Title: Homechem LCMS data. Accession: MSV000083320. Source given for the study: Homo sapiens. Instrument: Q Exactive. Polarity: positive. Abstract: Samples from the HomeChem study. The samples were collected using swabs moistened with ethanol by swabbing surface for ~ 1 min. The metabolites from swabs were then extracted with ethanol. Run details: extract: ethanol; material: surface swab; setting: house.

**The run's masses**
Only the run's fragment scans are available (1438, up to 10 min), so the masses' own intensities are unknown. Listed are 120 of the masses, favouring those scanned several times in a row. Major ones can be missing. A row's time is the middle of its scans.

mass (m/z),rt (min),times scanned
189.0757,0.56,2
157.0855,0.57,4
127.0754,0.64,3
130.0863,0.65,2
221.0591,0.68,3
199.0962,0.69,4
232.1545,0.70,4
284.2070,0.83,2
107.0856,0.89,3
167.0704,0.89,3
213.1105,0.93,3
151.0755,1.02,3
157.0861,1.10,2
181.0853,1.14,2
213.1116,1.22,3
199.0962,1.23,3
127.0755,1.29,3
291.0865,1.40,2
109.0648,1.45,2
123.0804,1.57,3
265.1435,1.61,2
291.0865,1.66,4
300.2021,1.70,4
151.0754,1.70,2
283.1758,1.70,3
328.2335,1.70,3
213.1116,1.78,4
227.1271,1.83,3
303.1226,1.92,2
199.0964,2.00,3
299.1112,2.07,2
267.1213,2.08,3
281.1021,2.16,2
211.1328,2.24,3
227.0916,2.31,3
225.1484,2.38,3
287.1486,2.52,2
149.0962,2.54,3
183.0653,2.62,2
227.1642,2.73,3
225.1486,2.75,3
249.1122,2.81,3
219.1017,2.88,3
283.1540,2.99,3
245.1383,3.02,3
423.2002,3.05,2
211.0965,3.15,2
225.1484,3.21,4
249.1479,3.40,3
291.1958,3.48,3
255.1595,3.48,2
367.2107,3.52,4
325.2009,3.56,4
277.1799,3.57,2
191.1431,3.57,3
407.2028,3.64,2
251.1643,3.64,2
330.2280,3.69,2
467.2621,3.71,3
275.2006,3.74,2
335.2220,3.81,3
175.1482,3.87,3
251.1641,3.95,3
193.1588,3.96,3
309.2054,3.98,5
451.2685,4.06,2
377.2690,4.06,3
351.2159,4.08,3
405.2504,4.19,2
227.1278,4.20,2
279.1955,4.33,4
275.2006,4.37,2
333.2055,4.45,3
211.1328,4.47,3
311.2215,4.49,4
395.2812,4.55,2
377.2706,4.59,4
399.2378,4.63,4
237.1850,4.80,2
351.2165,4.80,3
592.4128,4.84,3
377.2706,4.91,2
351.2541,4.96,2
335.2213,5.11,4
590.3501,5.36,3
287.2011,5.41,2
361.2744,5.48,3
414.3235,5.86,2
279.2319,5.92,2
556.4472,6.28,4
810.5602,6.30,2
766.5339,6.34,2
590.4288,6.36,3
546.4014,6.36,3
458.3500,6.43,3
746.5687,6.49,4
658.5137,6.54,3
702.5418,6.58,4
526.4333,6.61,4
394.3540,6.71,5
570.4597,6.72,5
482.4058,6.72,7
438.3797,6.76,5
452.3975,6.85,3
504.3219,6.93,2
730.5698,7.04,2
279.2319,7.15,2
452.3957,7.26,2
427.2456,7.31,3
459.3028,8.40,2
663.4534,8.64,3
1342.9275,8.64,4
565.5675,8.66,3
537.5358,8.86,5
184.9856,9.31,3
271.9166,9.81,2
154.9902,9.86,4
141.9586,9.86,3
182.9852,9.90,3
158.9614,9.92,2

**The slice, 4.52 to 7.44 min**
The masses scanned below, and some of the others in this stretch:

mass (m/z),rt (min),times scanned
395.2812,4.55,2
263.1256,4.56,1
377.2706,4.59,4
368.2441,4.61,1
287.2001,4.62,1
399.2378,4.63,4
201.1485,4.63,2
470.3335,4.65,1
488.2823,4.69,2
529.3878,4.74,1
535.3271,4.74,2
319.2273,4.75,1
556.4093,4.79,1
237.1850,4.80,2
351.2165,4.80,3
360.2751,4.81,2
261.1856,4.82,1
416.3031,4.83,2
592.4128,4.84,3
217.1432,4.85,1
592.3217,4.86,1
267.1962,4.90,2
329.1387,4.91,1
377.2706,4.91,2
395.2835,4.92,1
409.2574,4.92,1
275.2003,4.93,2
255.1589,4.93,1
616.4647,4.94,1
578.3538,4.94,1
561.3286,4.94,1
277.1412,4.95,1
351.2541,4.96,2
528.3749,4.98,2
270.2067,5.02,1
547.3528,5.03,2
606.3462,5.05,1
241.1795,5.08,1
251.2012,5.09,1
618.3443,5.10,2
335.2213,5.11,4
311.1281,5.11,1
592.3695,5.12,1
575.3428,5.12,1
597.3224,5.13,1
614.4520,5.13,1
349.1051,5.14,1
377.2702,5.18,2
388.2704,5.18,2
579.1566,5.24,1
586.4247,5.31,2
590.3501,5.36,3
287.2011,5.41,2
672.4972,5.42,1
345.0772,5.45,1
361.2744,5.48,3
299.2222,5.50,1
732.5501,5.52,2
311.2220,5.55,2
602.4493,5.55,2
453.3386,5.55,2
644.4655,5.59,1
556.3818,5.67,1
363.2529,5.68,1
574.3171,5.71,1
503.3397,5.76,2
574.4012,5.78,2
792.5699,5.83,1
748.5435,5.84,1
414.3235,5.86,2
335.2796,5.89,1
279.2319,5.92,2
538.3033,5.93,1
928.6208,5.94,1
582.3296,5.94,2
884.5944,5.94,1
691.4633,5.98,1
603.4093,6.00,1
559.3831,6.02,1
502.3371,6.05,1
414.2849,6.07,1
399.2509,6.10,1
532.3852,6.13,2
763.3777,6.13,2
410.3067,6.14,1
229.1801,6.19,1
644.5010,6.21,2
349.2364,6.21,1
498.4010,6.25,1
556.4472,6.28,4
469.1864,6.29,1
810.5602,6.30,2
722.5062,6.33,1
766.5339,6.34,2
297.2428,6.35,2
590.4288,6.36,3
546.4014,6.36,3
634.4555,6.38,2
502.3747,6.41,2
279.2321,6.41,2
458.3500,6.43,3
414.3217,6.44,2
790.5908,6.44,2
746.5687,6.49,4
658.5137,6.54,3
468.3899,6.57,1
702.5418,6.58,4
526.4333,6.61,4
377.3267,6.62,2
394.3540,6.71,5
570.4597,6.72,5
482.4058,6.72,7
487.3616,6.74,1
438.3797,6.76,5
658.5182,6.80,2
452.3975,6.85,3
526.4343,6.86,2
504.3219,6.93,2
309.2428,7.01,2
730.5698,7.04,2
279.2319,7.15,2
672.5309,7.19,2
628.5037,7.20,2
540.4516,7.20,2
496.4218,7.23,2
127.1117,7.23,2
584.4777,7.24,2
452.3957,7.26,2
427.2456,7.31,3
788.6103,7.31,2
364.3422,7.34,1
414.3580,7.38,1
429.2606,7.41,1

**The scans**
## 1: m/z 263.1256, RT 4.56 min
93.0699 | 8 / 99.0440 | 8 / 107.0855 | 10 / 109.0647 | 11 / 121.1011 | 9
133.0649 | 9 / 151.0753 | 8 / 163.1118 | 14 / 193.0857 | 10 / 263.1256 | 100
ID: Tentative composition C13H20NaO4+.
Fragment ions: 93.0699 C7H9+; 99.0440 C5H7O2+; 107.0855 C8H11+; 109.0647 C7H9O+; 121.1011 C9H13+; 133.0649 C9H9O+; 151.0753 C9H11O2+; 163.1118 C11H15O+; 193.0857 C11H13O3+; 263.1256 C13H20NaO4+ (precursor)

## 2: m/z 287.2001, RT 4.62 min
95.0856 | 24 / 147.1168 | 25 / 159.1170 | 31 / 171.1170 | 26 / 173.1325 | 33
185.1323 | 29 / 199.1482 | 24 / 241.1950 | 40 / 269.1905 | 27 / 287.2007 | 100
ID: Composition C19H27O2+; not identified further.
Fragment ions: 95.0856 C7H11+; 147.1168 C11H15+; 159.1170 C12H15+; 171.1170 C13H15+; 173.1325 C13H17+; 185.1323 C14H17+; 199.1482 C15H19+; 241.1950 C18H25+; 269.1905 C19H25O+; 287.2007 C19H27O2+ (precursor)

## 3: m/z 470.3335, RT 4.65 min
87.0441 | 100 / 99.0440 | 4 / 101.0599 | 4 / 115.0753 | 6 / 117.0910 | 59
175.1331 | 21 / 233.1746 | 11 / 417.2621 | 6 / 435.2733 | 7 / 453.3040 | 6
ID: Ion C22H48NO9+, likely [M+NH4]+ of C22H44O9; structure open.
Fragment ions: 87.0441 C4H7O2+; 99.0440 C5H7O2+; 101.0599 C5H9O2+; 115.0753 C6H11O2+; 117.0910 C6H13O2+; 175.1331 C9H19O3+; 233.1746 C12H25O4+; 453.3040 C22H45O9+

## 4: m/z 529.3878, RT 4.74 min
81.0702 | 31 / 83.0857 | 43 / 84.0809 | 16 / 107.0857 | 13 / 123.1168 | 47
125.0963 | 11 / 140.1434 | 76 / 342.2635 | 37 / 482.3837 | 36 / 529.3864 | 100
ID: Ion C28H53N2O7+, likely [M+H]+ of C28H52N2O7; structure open.
Fragment ions: 81.0702 C6H9+; 83.0857 C6H11+; 84.0809 C5H10N+; 107.0857 C8H11+; 123.1168 C9H15+; 125.0963 C8H13O+; 140.1434 C9H18N+; 342.2635 C19H36NO4+; 529.3864 C28H53N2O7+ (precursor)

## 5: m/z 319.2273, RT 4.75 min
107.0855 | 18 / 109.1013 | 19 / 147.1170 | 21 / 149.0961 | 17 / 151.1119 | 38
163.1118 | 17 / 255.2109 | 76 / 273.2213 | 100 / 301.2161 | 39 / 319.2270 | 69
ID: Composition C20H31O3+; not identified further. Likely class: Prenol lipids.
Fragment ions: 107.0855 C8H11+; 109.1013 C8H13+; 147.1170 C11H15+; 149.0961 C10H13O+; 151.1119 C10H15O+; 163.1118 C11H15O+; 255.2109 C19H27+; 273.2213 C19H29O+; 301.2161 C20H29O2+; 319.2270 C20H31O3+ (precursor)

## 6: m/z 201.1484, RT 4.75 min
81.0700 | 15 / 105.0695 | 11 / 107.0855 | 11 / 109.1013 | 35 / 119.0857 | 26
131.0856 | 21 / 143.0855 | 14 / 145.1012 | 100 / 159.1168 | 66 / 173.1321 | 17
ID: Composition C11H21O3+; not identified further. A better scan would help confirm this.

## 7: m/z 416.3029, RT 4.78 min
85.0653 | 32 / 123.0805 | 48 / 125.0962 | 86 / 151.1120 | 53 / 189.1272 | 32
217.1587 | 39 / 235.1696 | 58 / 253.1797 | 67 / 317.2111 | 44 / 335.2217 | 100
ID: Small ions: 151.1120 C10H15O+, 125.0962 C8H13O+, 123.0805 C8H11O+, 85.0653 C5H9O+. Formula: undetermined. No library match.

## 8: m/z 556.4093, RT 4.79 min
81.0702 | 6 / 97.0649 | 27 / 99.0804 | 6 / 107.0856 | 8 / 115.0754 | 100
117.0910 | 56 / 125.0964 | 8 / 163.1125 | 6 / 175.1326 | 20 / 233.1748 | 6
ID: Ion C27H58NO10+, likely [M+NH4]+ of C27H54O10; structure open.
Fragment ions: 81.0702 C6H9+; 97.0649 C6H9O+; 99.0804 C6H11O+; 107.0856 C8H11+; 115.0754 C6H11O2+; 117.0910 C6H13O2+; 125.0964 C8H13O+; 163.1125 C11H15O+; 175.1326 C9H19O3+; 233.1748 C12H25O4+

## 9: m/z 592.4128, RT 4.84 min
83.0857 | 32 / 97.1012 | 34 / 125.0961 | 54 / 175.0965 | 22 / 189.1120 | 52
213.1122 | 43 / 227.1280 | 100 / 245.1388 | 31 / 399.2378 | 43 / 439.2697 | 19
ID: Small ions: 125.0961 C8H13O+, 97.1012 C7H13+, 83.0857 C6H11+. Formula: undetermined. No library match.

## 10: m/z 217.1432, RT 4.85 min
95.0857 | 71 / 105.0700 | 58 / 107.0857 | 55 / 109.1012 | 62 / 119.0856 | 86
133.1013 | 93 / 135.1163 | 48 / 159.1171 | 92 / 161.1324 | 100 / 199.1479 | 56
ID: Tentative composition C11H21O4+.
Fragment ions: 95.0857 C7H11+; 105.0700 C8H9+; 107.0857 C8H11+; 109.1012 C8H13+; 119.0856 C9H11+; 133.1013 C10H13+; 135.1163 C10H15+

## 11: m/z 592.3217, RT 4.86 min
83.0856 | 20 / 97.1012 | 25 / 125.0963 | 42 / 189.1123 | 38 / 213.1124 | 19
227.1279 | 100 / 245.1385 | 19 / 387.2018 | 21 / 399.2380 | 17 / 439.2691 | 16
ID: Small ions: 125.0963 C8H13O+, 97.1012 C7H13+, 83.0856 C6H11+. Formula: undetermined. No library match.

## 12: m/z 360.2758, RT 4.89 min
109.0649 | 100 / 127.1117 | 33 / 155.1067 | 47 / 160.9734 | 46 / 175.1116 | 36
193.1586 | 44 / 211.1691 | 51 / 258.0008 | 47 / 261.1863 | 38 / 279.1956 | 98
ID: Small ions: 155.1067 C9H15O2+, 127.1117 C8H15O+, 109.0649 C7H9O+. Formula candidates: C19H38NO5+, score 0.32. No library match.

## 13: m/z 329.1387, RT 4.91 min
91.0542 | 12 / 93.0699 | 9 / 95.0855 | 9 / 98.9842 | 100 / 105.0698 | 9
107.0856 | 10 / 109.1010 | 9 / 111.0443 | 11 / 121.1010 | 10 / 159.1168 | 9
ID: Tentative composition C19H21O5+. This ion alone may not settle the call. Much of the strong signal is not assigned to this ion.

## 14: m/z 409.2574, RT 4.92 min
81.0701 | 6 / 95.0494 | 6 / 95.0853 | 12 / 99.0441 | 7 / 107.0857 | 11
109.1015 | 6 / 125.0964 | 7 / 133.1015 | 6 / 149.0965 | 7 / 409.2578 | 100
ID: Tentative composition C23H37O6+. A better scan would help confirm this.
Fragment ions: 81.0701 C6H9+; 95.0494 C6H7O+; 95.0853 C7H11+; 99.0441 C5H7O2+; 107.0857 C8H11+; 109.1015 C8H13+; 125.0964 C8H13O+; 133.1015 C10H13+; 149.0965 C10H13O+; 409.2578 C23H37O6+ (precursor)

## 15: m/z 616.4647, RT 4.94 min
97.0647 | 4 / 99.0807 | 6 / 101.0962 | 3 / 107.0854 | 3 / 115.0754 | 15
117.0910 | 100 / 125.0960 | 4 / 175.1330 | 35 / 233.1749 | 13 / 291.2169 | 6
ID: [M+NH4]+ of C30H62O11: PPG (10), CC(O)COC(C)COC(C)COC(C)COC(C)COC(C)COC(C)COC(C)COC(C)COC(C)CO, or an isomer much like it. Likely class: Organooxygen compounds.
Structure candidates for C30H62O11 [M+NH4]+, most likely first: PPG (10), CC(O)COC(C)COC(C)COC(C)COC(C)COC(C)COC(C)COC(C)COC(C)COC(C)CO 0.47; CC(O)COC(C)COC(C)COC(C)COC(C)COCC(C)OCC(C)OCC(C)OCC(C)OCC(C)O 0.10; not listed 0.43
Fragment ions: 97.0647 C6H9O+; 99.0807 C6H11O+; 115.0754 C6H11O2+; 117.0910 C6H13O2+; 175.1330 C9H19O3+; 233.1749 C12H25O4+; 291.2169 C15H31O5+

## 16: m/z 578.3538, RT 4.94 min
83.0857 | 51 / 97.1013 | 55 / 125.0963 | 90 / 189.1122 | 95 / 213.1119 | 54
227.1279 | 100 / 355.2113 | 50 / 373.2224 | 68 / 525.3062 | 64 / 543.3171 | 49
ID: Tentative composition C28H52NO11+.
Fragment ions: 83.0857 C6H11+; 97.1013 C7H13+; 125.0963 C8H13O+; 189.1122 C9H17O4+; 213.1119 C11H17O4+; 227.1279 C12H19O4+; 355.2113 C19H31O6+; 373.2224 C19H33O7+; 525.3062 C28H45O9+; 543.3171 C28H47O10+

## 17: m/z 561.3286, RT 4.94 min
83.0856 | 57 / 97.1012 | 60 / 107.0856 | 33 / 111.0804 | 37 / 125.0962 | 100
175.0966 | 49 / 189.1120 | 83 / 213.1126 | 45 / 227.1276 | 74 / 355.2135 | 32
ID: Tentative composition C28H49O11+.
Fragment ions: 83.0856 C6H11+; 97.1012 C7H13+; 107.0856 C8H11+; 111.0804 C7H11O+; 125.0962 C8H13O+; 175.0966 C8H15O4+; 189.1120 C9H17O4+; 213.1126 C11H17O4+; 227.1276 C12H19O4+

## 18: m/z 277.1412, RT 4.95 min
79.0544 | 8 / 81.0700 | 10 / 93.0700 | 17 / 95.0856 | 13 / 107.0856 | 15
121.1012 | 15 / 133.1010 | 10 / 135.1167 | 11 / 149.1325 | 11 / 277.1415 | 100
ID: Ion C14H22NaO4+, likely [M+Na]+ of C14H22O4; structure open.
Fragment ions: 79.0544 C6H7+; 81.0700 C6H9+; 93.0700 C7H9+; 95.0856 C7H11+; 107.0856 C8H11+; 121.1012 C9H13+; 133.1010 C10H13+; 135.1167 C10H15+; 149.1325 C11H17+; 277.1415 C14H22NaO4+ (precursor)

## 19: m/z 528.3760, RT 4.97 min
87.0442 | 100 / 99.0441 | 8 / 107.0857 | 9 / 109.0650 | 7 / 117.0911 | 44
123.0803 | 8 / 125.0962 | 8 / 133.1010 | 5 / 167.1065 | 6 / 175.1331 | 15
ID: Small ions: 133.1010 C10H13+, 125.0962 C8H13O+, 123.0803 C8H11O+, 117.0911 C6H13O2+, 109.0650 C7H9O+, 107.0857 C8H11+, 99.0441 C5H7O2+, 87.0442 C4H7O2+. Formula candidates: C25H54NO10+, score 0.09. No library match.

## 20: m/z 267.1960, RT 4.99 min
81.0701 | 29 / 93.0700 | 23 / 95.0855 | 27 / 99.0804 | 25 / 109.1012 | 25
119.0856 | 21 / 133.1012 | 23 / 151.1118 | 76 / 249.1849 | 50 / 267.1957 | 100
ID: Ion C16H27O3+, likely [M+H]+ of C16H26O3; structure open.
Structure candidates for C16H26O3 [M+H]+, most likely first: 9-(5-propylfuran-2-yl)nonanoic acid, CCCc1ccc(CCCCCCCCC(=O)O)o1 0.21; 5-Butyl-2-furanoctanoic acid, CCCCc1ccc(CCCCCCCC(=O)O)o1 0.13; not listed 0.66
Fragment ions: 81.0701 C6H9+; 93.0700 C7H9+; 95.0855 C7H11+; 99.0804 C6H11O+; 109.1012 C8H13+; 119.0856 C9H11+; 133.1012 C10H13+; 151.1118 C10H15O+; 249.1849 C16H25O2+; 267.1957 C16H27O3+ (precursor)

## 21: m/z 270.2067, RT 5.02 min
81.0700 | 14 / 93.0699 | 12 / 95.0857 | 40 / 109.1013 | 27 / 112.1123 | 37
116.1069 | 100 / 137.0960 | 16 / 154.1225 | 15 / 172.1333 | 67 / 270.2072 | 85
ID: Ion C15H28NO3+, likely [M+H]+ of C15H27NO3; structure open. Likely class: Fatty Acyls.
Fragment ions: 81.0700 C6H9+; 93.0699 C7H9+; 95.0857 C7H11+; 109.1013 C8H13+; 112.1123 C7H14N+; 116.1069 C6H14NO+; 137.0960 C9H13O+; 154.1225 C9H16NO+; 172.1333 C9H18NO2+; 270.2072 C15H28NO3+ (precursor)

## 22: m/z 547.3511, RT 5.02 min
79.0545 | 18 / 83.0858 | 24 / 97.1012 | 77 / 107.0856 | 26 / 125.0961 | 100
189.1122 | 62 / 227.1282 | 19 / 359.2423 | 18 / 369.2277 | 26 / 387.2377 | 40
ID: Ion C28H51O10+, likely [M+H]+ of C28H50O10; structure open.
Fragment ions: 79.0545 C6H7+; 83.0858 C6H11+; 97.1012 C7H13+; 107.0856 C8H11+; 125.0961 C8H13O+; 189.1122 C9H17O4+; 227.1282 C12H19O4+; 359.2423 C19H35O6+; 369.2277 C20H33O6+; 387.2377 C20H35O7+

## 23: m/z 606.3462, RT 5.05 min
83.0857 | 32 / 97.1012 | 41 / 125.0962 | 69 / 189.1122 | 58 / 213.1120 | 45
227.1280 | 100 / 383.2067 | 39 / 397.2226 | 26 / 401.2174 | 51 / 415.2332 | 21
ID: Tentative composition C29H52NO12+.
Fragment ions: 83.0857 C6H11+; 97.1012 C7H13+; 125.0962 C8H13O+; 189.1122 C9H17O4+; 213.1120 C11H17O4+; 227.1280 C12H19O4+; 383.2067 C20H31O7+; 397.2226 C21H33O7+; 401.2174 C20H33O8+; 415.2332 C21H35O8+

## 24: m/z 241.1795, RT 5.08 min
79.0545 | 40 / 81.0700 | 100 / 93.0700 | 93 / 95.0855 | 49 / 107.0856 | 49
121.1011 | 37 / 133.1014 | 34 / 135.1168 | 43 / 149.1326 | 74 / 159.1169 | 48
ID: Tentatively the lipid FA 12:2;O ethyl ester (C14H24O3, [M+H]+).
Fragment ions: 79.0545 C6H7+; 81.0700 C6H9+; 93.0700 C7H9+; 95.0855 C7H11+; 107.0856 C8H11+; 121.1011 C9H13+; 135.1168 C10H15+; 149.1326 C11H17+; 159.1169 C12H15+

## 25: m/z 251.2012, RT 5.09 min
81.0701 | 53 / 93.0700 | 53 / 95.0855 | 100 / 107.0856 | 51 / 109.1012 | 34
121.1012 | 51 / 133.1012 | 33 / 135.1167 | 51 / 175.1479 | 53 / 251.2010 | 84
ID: Tentative composition C16H27O2+. A better scan would help confirm this.
Fragment ions: 81.0701 C6H9+; 93.0700 C7H9+; 95.0855 C7H11+; 107.0856 C8H11+; 109.1012 C8H13+; 121.1012 C9H13+; 133.1012 C10H13+; 135.1167 C10H15+; 175.1479 C13H19+; 251.2010 C16H27O2+ (precursor)

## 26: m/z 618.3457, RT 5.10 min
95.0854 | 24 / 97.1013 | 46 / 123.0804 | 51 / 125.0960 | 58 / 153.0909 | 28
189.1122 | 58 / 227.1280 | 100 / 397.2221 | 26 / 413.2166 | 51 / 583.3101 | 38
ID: Losses from the precursor: H2O + NH3 to 583.3101. Small ions: 125.0960 C8H13O+, 123.0804 C8H11O+, 97.1013 C7H13+, 95.0854 C7H11+. Formula: undetermined. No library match.

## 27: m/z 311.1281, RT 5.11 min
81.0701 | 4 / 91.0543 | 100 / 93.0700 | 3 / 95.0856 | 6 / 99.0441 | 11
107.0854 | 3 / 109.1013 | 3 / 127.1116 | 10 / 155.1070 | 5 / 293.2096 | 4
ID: Tentative composition C19H19O4+. This ion alone may not settle the call.
Fragment ions: 81.0701 C6H9+; 91.0543 C7H7+; 95.0856 C7H11+; 99.0441 C5H7O2+

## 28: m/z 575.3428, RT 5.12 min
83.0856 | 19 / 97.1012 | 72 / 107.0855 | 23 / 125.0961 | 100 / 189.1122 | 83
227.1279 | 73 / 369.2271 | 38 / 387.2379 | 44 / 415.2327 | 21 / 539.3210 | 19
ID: Tentative composition C29H51O11+.
Fragment ions: 83.0856 C6H11+; 97.1012 C7H13+; 107.0855 C8H11+; 125.0961 C8H13O+; 189.1122 C9H17O4+; 227.1279 C12H19O4+; 369.2271 C20H33O6+; 387.2379 C20H35O7+; 415.2327 C21H35O8+; 539.3210 C29H47O9+

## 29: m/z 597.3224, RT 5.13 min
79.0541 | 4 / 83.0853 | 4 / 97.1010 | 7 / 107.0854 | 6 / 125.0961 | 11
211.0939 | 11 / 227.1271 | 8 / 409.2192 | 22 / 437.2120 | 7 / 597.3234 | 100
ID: Tentative composition C29H50NaO11+.
Fragment ions: 79.0541 C6H7+; 83.0853 C6H11+; 97.1010 C7H13+; 107.0854 C8H11+; 125.0961 C8H13O+; 211.0939 C9H16NaO4+; 227.1271 C12H19O4+; 409.2192 C20H34NaO7+; 597.3234 C29H50NaO11+ (precursor)

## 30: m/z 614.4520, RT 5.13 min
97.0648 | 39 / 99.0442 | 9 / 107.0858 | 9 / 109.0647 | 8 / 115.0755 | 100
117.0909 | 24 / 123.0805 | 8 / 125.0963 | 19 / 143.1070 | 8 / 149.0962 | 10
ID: Small ions: 149.0962 C10H13O+, 143.1070 C8H15O2+, 125.0963 C8H13O+, 123.0805 C8H11O+, 117.0909 C6H13O2+, 115.0755 C6H11O2+, 109.0647 C7H9O+, 107.0858 C8H11+, 99.0442 C5H7O2+, 97.0648 C6H9O+. Formula: undetermined. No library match.

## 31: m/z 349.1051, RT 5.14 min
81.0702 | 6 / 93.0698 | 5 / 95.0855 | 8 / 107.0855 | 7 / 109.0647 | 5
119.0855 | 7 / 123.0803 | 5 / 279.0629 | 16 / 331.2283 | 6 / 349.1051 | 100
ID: Small ions: 123.0803 C8H11O+, 119.0855 C9H11+, 109.0647 C7H9O+, 107.0855 C8H11+, 95.0855 C7H11+, 93.0698 C7H9+, 81.0702 C6H9+. Formula candidates: C14H22O8P+, score 0.39. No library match.

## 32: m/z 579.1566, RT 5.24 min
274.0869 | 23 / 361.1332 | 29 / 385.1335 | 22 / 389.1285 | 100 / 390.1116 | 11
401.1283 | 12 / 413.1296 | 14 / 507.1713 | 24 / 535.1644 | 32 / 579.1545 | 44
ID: Tentative composition C36H23N2O6+.
Fragment ions: 274.0869 C18H12NO2+; 361.1332 C25H17N2O+; 385.1335 C27H17N2O+; 389.1285 C26H17N2O2+; 390.1116 C26H16NO3+; 401.1283 C27H17N2O2+; 413.1296 C28H17N2O2+; 507.1713 C34H23N2O3+; 535.1644 C35H23N2O4+; 579.1545 C36H23N2O6+ (precursor)

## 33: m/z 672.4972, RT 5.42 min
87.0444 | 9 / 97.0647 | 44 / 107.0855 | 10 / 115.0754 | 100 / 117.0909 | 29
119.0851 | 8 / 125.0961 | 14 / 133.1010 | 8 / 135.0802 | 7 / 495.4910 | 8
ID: Tentative composition C34H71O12+. The selected precursor is its M+1 isotope peak.

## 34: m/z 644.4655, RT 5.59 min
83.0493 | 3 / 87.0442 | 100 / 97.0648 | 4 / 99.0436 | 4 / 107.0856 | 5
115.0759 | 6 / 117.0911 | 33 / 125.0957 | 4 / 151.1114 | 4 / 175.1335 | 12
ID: Small ions: 117.0911 C6H13O2+, 115.0759 C6H11O2+, 107.0856 C8H11+, 87.0442 C4H7O2+. Formula: undetermined. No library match.

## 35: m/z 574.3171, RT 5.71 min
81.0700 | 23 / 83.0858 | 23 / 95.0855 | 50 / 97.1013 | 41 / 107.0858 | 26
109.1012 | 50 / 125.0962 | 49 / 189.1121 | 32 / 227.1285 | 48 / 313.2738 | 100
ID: Formula candidates: C35H44NO6+, score 0.65. Assuming C35H44NO6+: assigned ions: 227.1285 C12H19O4+, 189.1121 C9H17O4+, 125.0962 C8H13O+, 109.1012 C8H13+, 107.0858 C8H11+, 97.1013 C7H13+, 95.0855 C7H11+, 83.0858 C6H11+, 81.0700 C6H9+. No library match.

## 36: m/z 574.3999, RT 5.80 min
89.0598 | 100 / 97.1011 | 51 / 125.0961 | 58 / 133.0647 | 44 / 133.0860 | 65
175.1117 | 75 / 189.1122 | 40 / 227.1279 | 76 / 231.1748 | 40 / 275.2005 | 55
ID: Small ions: 133.0860 C6H13O3+, 125.0961 C8H13O+, 97.1011 C7H13+, 89.0598 C4H9O2+. Commonly read as 133.0860 (polyethylene glycol unit), 89.0598 (polyethylene glycol unit), though other structures fit. Formula: undetermined. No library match.

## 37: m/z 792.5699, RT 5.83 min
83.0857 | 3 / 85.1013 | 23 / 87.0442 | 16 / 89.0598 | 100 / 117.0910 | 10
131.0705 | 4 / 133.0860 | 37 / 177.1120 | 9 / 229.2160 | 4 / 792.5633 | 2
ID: [M+NH4]+ of C38H78O15; a weak lead is CCCCCCCCCCOCCOCCOCCOCCOCCOCCOCCOCCOCCOCCOCCOCCOCCOCCO or something close to it. Likely class: Organooxygen compounds.
Fragment ions: 85.1013 C6H13+; 87.0442 C4H7O2+; 89.0598 C4H9O2+; 117.0910 C6H13O2+; 133.0860 C6H13O3+; 177.1120 C8H17O4+; 792.5633 C38H82NO15+ (precursor)

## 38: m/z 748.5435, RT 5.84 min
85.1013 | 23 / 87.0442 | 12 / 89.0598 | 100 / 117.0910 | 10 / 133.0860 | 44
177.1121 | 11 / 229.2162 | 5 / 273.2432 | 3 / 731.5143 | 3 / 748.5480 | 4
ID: [M+NH4]+ of C36H74O14; a weak lead is CCCCCCCCCCOCCOCCOCCOCCOCCOCCOCCOCCOCCOCCOCCOCCOCCO or something close to it. Likely class: Organooxygen compounds.
Fragment ions: 85.1013 C6H13+; 87.0442 C4H7O2+; 89.0598 C4H9O2+; 117.0910 C6H13O2+; 133.0860 C6H13O3+; 177.1121 C8H17O4+; 229.2162 C14H29O2+; 748.5480 C36H78NO14+ (precursor)

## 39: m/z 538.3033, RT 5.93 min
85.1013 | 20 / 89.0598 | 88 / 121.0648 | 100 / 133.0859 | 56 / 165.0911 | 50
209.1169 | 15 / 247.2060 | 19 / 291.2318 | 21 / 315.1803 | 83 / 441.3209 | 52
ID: [M+NH4]+ of C25H44O9S; a weak lead is CCCCCCCCCc1ccc(OCCOCCOCCOCCOCCOS(=O)(=O)O)cc1 or something close to it. Likely class: Benzene and substituted derivatives.
Structure candidates for C25H44O9S [M+NH4]+, most likely first: CCCCCCCCCc1ccc(OCCOCCOCCOCCOCCOS(=O)(=O)O)cc1 0.29; CCCCCCC(C)(C)c1ccc(OCCOCCOCCOCCOCCOS(=O)(=O)O)cc1 (in silico) 0.09; not listed 0.62
Fragment ions: 85.1013 C6H13+; 89.0598 C4H9O2+; 121.0648 C8H9O+; 133.0859 C6H13O3+; 165.0911 C10H13O2+; 209.1169 C12H17O3+; 247.2060 C17H27O+; 291.2318 C19H31O2+; 315.1803 C16H27O6+; 441.3209 C25H45O6+

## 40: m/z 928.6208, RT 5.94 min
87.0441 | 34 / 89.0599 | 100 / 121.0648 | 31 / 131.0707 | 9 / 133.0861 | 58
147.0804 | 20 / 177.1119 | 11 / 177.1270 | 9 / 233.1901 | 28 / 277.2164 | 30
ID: Ion C46H90NO17+, likely [M+NH4]+ of C46H86O17; structure open.
Structure candidates for C46H86O17 [M+NH4]+, most likely first: CC(C)(C)CC(C)(C)c1ccc(OCCOCCOCCOCCOCCOCCOCCOCCOCCOCCOCCOCCOCCOCCOCCOCCO)cc1 0.32; CCCCCCCCc1ccc(OCCOCCOCCOCCOCCOCCOCCOCCOCCOCCOCCOCCOCCOCCOCCOCCO)cc1 0.14; not listed 0.54
Fragment ions: 87.0441 C4H7O2+; 89.0599 C4H9O2+; 121.0648 C8H9O+; 131.0707 C6H11O3+; 133.0861 C6H13O3+; 147.0804 C10H11O+; 177.1119 C8H17O4+; 177.1270 C12H17O+; 233.1901 C16H25O+; 277.2164 C18H29O2+

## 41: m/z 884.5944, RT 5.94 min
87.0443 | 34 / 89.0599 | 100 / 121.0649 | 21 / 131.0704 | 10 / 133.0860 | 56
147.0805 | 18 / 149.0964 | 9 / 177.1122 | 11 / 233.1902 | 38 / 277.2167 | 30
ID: [M+NH4]+ of C44H82O16; best candidate, uncertain: CC(C)(C)CC(C)(C)c1ccc(OCCOCCOCCOCCOCCOCCOCCOCCOCCOCCOCCOCCOCCOCCOCCO)cc1.
Structure candidates for C44H82O16 [M+NH4]+, most likely first: CC(C)(C)CC(C)(C)c1ccc(OCCOCCOCCOCCOCCOCCOCCOCCOCCOCCOCCOCCOCCOCCOCCO)cc1 0.56; not listed 0.44
Fragment ions: 87.0443 C4H7O2+; 89.0599 C4H9O2+; 121.0649 C8H9O+; 131.0704 C6H11O3+; 133.0860 C6H13O3+; 147.0805 C10H11O+; 149.0964 C10H13O+; 177.1122 C8H17O4+; 233.1902 C16H25O+; 277.2167 C18H29O2+

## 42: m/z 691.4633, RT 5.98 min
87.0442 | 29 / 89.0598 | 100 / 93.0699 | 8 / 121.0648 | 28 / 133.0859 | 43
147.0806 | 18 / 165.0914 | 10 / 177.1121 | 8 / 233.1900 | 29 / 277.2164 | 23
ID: [M+H]+ of C36H66O12; a weak lead is CCCCCCCCc1ccc(OCCOCCOCCOCCOCCOCCOCCOCCOCCOCCOCCO)cc1 or something close to it.
Structure candidates for C36H66O12 [M+H]+, most likely first: CCCCCCCCc1ccc(OCCOCCOCCOCCOCCOCCOCCOCCOCCOCCOCCO)cc1 0.22; Octoxynol-11, CC(C)(C)CC(C)(C)c1ccc(OCCOCCOCCOCCOCCOCCOCCOCCOCCOCCOCCO)cc1 0.16; not listed 0.62
Fragment ions: 87.0442 C4H7O2+; 89.0598 C4H9O2+; 93.0699 C7H9+; 121.0648 C8H9O+; 133.0859 C6H13O3+; 147.0806 C10H11O+; 165.0914 C10H13O2+; 177.1121 C8H17O4+; 233.1900 C16H25O+; 277.2164 C18H29O2+

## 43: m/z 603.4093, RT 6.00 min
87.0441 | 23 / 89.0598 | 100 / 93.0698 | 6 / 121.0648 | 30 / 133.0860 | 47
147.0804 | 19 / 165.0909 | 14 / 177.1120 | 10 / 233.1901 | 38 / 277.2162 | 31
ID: [M+H]+ of C32H58O10; best candidate, uncertain: Igepal CA, CC(C)(C)CC(C)(C)c1ccc(OCCOCCOCCOCCOCCOCCOCCOCCOCCO)cc1. Likely class: Benzene and substituted derivatives.
Structure candidates for C32H58O10 [M+H]+, most likely first: Igepal CA, CC(C)(C)CC(C)(C)c1ccc(OCCOCCOCCOCCOCCOCCOCCOCCOCCO)cc1 0.56; not listed 0.44
Fragment ions: 87.0441 C4H7O2+; 89.0598 C4H9O2+; 93.0698 C7H9+; 121.0648 C8H9O+; 133.0860 C6H13O3+; 147.0804 C10H11O+; 165.0909 C10H13O2+; 177.1120 C8H17O4+; 233.1901 C16H25O+; 277.2162 C18H29O2+

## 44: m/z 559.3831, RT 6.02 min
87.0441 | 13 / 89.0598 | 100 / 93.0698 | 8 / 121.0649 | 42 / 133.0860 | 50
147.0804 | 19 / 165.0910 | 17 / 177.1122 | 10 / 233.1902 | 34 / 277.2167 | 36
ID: [M+H]+ of C30H54O9; best candidate, uncertain: Anapoe-X-114, CC(C)(C)CC(C)(C)c1ccc(OCCOCCOCCOCCOCCOCCOCCOCCO)cc1. Likely class: Benzene and substituted derivatives.
Structure candidates for C30H54O9 [M+H]+, most likely first: Anapoe-X-114, CC(C)(C)CC(C)(C)c1ccc(OCCOCCOCCOCCOCCOCCOCCOCCO)cc1 0.68; not listed 0.32
Fragment ions: 87.0441 C4H7O2+; 89.0598 C4H9O2+; 93.0698 C7H9+; 121.0649 C8H9O+; 133.0860 C6H13O3+; 147.0804 C10H11O+; 165.0910 C10H13O2+; 177.1122 C8H17O4+; 233.1902 C16H25O+; 277.2167 C18H29O2+

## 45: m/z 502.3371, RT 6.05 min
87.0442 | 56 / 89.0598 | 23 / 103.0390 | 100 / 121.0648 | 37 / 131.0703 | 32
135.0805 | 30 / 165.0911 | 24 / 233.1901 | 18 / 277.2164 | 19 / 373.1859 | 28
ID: [M+NH4]+ of C26H44O8; best candidate, uncertain: CC(C)(C)CC(C)(C)c1ccc(OCCOCCOCCOCCOCCOCC(=O)O)cc1.
Structure candidates for C26H44O8 [M+NH4]+, most likely first: CC(C)(C)CC(C)(C)c1ccc(OCCOCCOCCOCCOCCOCC(=O)O)cc1 0.59; CCCCCCCCc1ccc(OCCOCCOCCOCCOCCOCC(=O)O)cc1 0.12; CCCCCC(C)(C)c1ccc(OCCOCCOCCOCCOCCOCC(=O)O)cc1 0.03; not listed 0.26
Fragment ions: 87.0442 C4H7O2+; 89.0598 C4H9O2+; 103.0390 C4H7O3+; 121.0648 C8H9O+; 131.0703 C6H11O3+; 135.0805 C9H11O+; 165.0911 C10H13O2+; 233.1901 C16H25O+; 277.2164 C18H29O2+; 373.1859 C18H29O8+

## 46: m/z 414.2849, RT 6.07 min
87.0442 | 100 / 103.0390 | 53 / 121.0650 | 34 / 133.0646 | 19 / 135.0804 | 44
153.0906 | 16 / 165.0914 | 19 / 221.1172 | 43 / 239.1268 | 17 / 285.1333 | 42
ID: Ion C22H40NO6+, likely [M+NH4]+ of C22H36O6; structure open.
Structure candidates for C22H36O6 [M+NH4]+, most likely first: CC(C)(C)CC(C)(C)c1ccc(OCCOCCOCCOCC(=O)O)cc1 (in silico) 0.11; 2-[2-[2-[2-(4-octylphenoxy)ethoxy]ethoxy]ethoxy]acetic acid, CCCCCCCCc1ccc(OCCOCCOCCOCC(=O)O)cc1 0.08; CCCCCC(C)(C)c1ccc(OCCOCCOCCOCC(=O)O)cc1 0.05; not listed 0.76
Fragment ions: 87.0442 C4H7O2+; 103.0390 C4H7O3+; 121.0650 C8H9O+; 133.0646 C9H9O+; 135.0804 C9H11O+; 153.0906 C9H13O2+; 165.0914 C10H13O2+; 221.1172 C13H17O3+; 285.1333 C14H21O6+

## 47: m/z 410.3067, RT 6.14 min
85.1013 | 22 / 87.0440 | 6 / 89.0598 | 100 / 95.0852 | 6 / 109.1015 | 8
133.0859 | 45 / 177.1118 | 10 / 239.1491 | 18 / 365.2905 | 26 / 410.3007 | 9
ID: Small ions: 133.0859 C6H13O3+, 109.1015 C8H13+, 95.0852 C7H11+, 89.0598 C4H9O2+, 87.0440 C4H7O2+, 85.1013 C6H13+. Commonly read as 133.0859 (polyethylene glycol unit), 89.0598 (polyethylene glycol unit), though other structures fit. Formula: undetermined. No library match.

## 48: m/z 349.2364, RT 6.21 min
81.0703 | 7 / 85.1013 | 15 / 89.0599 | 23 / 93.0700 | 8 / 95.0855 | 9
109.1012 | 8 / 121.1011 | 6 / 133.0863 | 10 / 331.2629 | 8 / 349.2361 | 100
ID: Small ions: 133.0863 C6H13O3+, 121.1011 C9H13+, 109.1012 C8H13+, 95.0855 C7H11+, 93.0700 C7H9+, 89.0599 C4H9O2+, 85.1013 C6H13+, 81.0703 C6H9+. Commonly read as 133.0863 (polyethylene glycol unit), 89.0599 (polyethylene glycol unit), though other structures fit. Formula: undetermined. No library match.

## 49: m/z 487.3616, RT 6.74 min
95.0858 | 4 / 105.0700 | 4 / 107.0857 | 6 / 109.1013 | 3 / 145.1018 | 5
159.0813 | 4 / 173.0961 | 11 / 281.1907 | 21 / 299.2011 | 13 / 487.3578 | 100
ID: Small ions: 145.1018 C11H13+, 109.1013 C8H13+, 107.0857 C8H11+, 105.0700 C8H9+, 95.0858 C7H11+. Formula: undetermined. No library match.

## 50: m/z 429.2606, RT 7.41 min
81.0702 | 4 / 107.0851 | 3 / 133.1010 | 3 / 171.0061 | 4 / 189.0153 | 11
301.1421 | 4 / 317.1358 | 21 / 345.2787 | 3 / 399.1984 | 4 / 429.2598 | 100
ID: Ion C24H38NaO5+, likely [M+Na]+ of C24H38O5; structure open. Likely class: Benzene and substituted derivatives.
Structure candidates for C24H38O5 [M+Na]+, most likely first: CCCCCCCCOC(=O)c1ccccc1C(=O)OCCCCCCCCO (in silico) 0.08; CCCCC(CC)COC(=O)c1ccccc1C(=O)OCC(CC)CC(O)CC 0.05; not listed 0.87
Fragment ions: 81.0702 C6H9+; 107.0851 C8H11+; 133.1010 C10H13+; 189.0153 C8H6NaO4+; 301.1421 C16H22NaO4+; 317.1358 C16H22NaO5+; 345.2787 C23H37O2+; 429.2598 C24H38NaO5+ (precursor)

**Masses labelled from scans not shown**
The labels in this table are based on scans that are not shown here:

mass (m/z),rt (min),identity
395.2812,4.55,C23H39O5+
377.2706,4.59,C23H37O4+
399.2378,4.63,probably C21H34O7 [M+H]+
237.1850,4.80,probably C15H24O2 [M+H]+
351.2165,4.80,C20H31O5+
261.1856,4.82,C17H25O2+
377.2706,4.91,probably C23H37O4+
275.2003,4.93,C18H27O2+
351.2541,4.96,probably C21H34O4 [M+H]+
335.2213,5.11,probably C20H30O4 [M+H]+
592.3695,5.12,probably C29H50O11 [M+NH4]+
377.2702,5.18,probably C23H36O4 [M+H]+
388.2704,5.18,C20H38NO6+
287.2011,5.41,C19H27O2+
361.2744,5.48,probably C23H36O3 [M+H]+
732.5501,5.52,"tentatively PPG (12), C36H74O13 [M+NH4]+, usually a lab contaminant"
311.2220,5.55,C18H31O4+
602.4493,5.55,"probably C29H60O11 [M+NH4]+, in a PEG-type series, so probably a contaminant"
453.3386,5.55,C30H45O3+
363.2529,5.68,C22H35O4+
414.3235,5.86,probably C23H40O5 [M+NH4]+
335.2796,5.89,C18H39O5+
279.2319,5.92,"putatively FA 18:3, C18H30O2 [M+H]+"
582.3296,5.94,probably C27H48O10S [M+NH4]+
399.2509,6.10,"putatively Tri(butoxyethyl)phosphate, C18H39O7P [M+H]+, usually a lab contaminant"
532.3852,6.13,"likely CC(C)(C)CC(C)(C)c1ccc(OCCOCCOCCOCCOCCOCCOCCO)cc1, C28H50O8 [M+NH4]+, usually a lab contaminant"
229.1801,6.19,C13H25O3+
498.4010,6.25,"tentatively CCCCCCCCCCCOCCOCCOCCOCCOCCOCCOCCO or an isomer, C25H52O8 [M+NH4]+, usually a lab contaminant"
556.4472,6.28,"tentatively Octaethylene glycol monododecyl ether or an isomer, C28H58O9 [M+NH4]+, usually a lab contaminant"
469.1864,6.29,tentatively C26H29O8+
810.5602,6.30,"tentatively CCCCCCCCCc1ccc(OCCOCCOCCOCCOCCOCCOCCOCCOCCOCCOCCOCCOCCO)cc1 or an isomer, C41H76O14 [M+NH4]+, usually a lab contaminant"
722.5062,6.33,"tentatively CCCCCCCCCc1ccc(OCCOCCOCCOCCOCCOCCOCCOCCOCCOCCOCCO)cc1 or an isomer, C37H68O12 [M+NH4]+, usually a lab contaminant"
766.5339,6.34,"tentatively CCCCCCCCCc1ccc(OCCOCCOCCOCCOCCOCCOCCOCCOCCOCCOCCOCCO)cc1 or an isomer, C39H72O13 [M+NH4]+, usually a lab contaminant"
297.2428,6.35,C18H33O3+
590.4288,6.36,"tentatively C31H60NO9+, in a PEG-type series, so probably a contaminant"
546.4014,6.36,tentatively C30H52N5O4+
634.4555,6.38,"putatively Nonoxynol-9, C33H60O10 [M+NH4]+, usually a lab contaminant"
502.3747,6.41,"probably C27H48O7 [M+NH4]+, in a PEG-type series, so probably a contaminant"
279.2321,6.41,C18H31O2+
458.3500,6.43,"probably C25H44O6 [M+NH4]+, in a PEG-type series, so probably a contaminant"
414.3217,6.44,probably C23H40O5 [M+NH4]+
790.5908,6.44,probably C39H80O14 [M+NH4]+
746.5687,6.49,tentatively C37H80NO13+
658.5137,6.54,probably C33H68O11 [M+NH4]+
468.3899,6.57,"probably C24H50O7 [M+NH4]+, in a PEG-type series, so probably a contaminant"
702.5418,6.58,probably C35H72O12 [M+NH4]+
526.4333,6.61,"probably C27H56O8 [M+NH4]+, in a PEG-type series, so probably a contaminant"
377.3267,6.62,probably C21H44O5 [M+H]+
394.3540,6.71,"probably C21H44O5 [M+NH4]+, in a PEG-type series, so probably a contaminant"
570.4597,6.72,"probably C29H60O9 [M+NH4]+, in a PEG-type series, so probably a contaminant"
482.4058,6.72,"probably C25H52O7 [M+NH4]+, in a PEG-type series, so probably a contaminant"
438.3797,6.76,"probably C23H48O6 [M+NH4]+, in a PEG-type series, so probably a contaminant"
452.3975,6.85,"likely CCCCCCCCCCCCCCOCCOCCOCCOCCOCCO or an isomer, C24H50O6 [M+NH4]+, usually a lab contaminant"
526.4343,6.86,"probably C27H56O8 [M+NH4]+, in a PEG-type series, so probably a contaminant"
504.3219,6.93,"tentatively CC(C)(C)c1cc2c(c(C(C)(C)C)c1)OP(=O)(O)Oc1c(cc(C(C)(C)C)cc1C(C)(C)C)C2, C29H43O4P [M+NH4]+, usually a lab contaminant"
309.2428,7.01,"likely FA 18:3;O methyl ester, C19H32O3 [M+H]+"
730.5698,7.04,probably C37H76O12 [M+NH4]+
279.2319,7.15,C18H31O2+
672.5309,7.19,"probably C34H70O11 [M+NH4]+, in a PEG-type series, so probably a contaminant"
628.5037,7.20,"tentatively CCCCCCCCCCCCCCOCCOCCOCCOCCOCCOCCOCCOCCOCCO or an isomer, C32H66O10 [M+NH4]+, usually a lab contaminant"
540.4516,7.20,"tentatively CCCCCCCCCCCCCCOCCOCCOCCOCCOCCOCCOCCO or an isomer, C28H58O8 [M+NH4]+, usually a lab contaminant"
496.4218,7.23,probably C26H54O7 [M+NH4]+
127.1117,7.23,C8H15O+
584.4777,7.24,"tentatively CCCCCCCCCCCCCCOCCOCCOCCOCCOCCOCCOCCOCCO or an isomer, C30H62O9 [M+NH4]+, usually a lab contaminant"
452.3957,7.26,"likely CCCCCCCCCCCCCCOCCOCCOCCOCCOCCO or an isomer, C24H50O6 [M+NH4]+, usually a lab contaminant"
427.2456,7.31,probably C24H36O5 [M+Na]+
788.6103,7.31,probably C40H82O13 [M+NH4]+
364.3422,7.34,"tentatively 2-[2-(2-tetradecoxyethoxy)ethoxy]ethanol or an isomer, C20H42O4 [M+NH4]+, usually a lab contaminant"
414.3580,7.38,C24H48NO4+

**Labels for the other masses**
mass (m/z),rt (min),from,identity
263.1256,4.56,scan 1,tentatively C13H20NaO4+
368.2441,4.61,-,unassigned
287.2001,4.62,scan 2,C19H27O2+
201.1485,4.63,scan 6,probably C11H21O3+
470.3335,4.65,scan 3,probably C22H44O9 [M+NH4]+
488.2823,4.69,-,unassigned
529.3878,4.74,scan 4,probably C28H52N2O7 [M+H]+
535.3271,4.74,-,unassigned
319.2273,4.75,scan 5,C20H31O3+
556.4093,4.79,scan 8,probably C27H54O10 [M+NH4]+
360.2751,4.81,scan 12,unassigned
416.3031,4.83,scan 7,unassigned
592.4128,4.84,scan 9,unassigned
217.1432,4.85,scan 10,tentatively C11H21O4+
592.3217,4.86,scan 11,unassigned
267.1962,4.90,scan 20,probably C16H26O3 [M+H]+
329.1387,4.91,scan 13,tentatively C19H21O5+ (the spectrum may be mixed)
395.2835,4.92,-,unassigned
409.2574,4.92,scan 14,tentatively C23H37O6+
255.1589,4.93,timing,probably [M+H]+ of the molecule that gives 277.1412 (C14H22O4)
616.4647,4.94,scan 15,"PPG (10) or an isomer, C30H62O11 [M+NH4]+, usually a lab contaminant"
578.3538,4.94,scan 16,tentatively C28H52NO11+
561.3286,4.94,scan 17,tentatively C28H49O11+
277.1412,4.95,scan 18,probably C14H22O4 [M+Na]+
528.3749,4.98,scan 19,unassigned
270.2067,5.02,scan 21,probably C15H27NO3 [M+H]+
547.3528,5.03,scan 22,probably C28H50O10 [M+H]+
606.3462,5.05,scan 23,tentatively C29H52NO12+
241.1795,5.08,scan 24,"tentatively FA 12:2;O ethyl ester, C14H24O3 [M+H]+"
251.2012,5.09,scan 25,tentatively C16H27O2+
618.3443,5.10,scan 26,unassigned
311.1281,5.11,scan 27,tentatively C19H19O4+
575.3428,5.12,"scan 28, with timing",probably [M+H]+ of the molecule that gives 592.3695 (C29H50O11)
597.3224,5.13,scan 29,tentatively C29H50NaO11+
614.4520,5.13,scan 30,unassigned
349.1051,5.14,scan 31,unassigned
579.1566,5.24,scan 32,tentatively C36H23N2O6+
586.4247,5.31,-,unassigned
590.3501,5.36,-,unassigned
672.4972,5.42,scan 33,perhaps an isotope peak of C34H71O12+
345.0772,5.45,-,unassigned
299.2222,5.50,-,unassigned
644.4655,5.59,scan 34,unassigned
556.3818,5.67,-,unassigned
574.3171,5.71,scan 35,unassigned
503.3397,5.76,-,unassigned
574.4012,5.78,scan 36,unassigned
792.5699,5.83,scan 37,"tentatively CCCCCCCCCCOCCOCCOCCOCCOCCOCCOCCOCCOCCOCCOCCOCCOCCOCCO or an isomer, C38H78O15 [M+NH4]+, usually a lab contaminant"
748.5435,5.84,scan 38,"tentatively CCCCCCCCCCOCCOCCOCCOCCOCCOCCOCCOCCOCCOCCOCCOCCOCCO or an isomer, C36H74O14 [M+NH4]+, usually a lab contaminant"
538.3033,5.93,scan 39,"tentatively CCCCCCCCCc1ccc(OCCOCCOCCOCCOCCOS(=O)(=O)O)cc1 or an isomer, C25H44O9S [M+NH4]+, usually a lab contaminant"
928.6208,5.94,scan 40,"probably C46H86O17 [M+NH4]+, in a PEG-type series, so probably a contaminant"
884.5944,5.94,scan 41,"tentatively CC(C)(C)CC(C)(C)c1ccc(OCCOCCOCCOCCOCCOCCOCCOCCOCCOCCOCCOCCOCCOCCOCCO)cc1, C44H82O16 [M+NH4]+, usually a lab contaminant"
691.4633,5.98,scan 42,"tentatively CCCCCCCCc1ccc(OCCOCCOCCOCCOCCOCCOCCOCCOCCOCCOCCO)cc1 or an isomer, C36H66O12 [M+H]+, usually a lab contaminant"
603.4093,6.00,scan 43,"tentatively Igepal CA, C32H58O10 [M+H]+, usually a lab contaminant"
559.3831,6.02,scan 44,"tentatively Anapoe-X-114, C30H54O9 [M+H]+, usually a lab contaminant"
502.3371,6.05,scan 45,"tentatively CC(C)(C)CC(C)(C)c1ccc(OCCOCCOCCOCCOCCOCC(=O)O)cc1, C26H44O8 [M+NH4]+, usually a lab contaminant"
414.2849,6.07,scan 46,"probably C22H36O6 [M+NH4]+, in a PEG-type series, so probably a contaminant"
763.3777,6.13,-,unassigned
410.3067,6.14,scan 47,unassigned
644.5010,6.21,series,"likely an ethoxylated polymer, in a series with steps of C2H4O"
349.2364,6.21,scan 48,unassigned
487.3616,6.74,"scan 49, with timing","probably [M+Na]+ of the molecule that gives 482.4058 (C25H52O7), in a PEG-type series, so probably a contaminant"
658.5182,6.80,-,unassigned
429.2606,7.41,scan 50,probably C24H38O5 [M+Na]+

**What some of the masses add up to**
- At 4.95 min, 2 masses probably come from one molecule, C14H22O4: 277.1412 [M+Na]+ and 255.1589 [M+H]+.
- At 5.12 min, 2 masses probably come from one molecule, C29H50O11: 592.3695 [M+NH4]+ and 575.3428 [M+H]+.
- At 6.72 min, 2 masses probably come from one molecule, C25H52O7, in a PEG-type series, so probably a contaminant: 482.4058 [M+NH4]+ and 487.3616 [M+Na]+.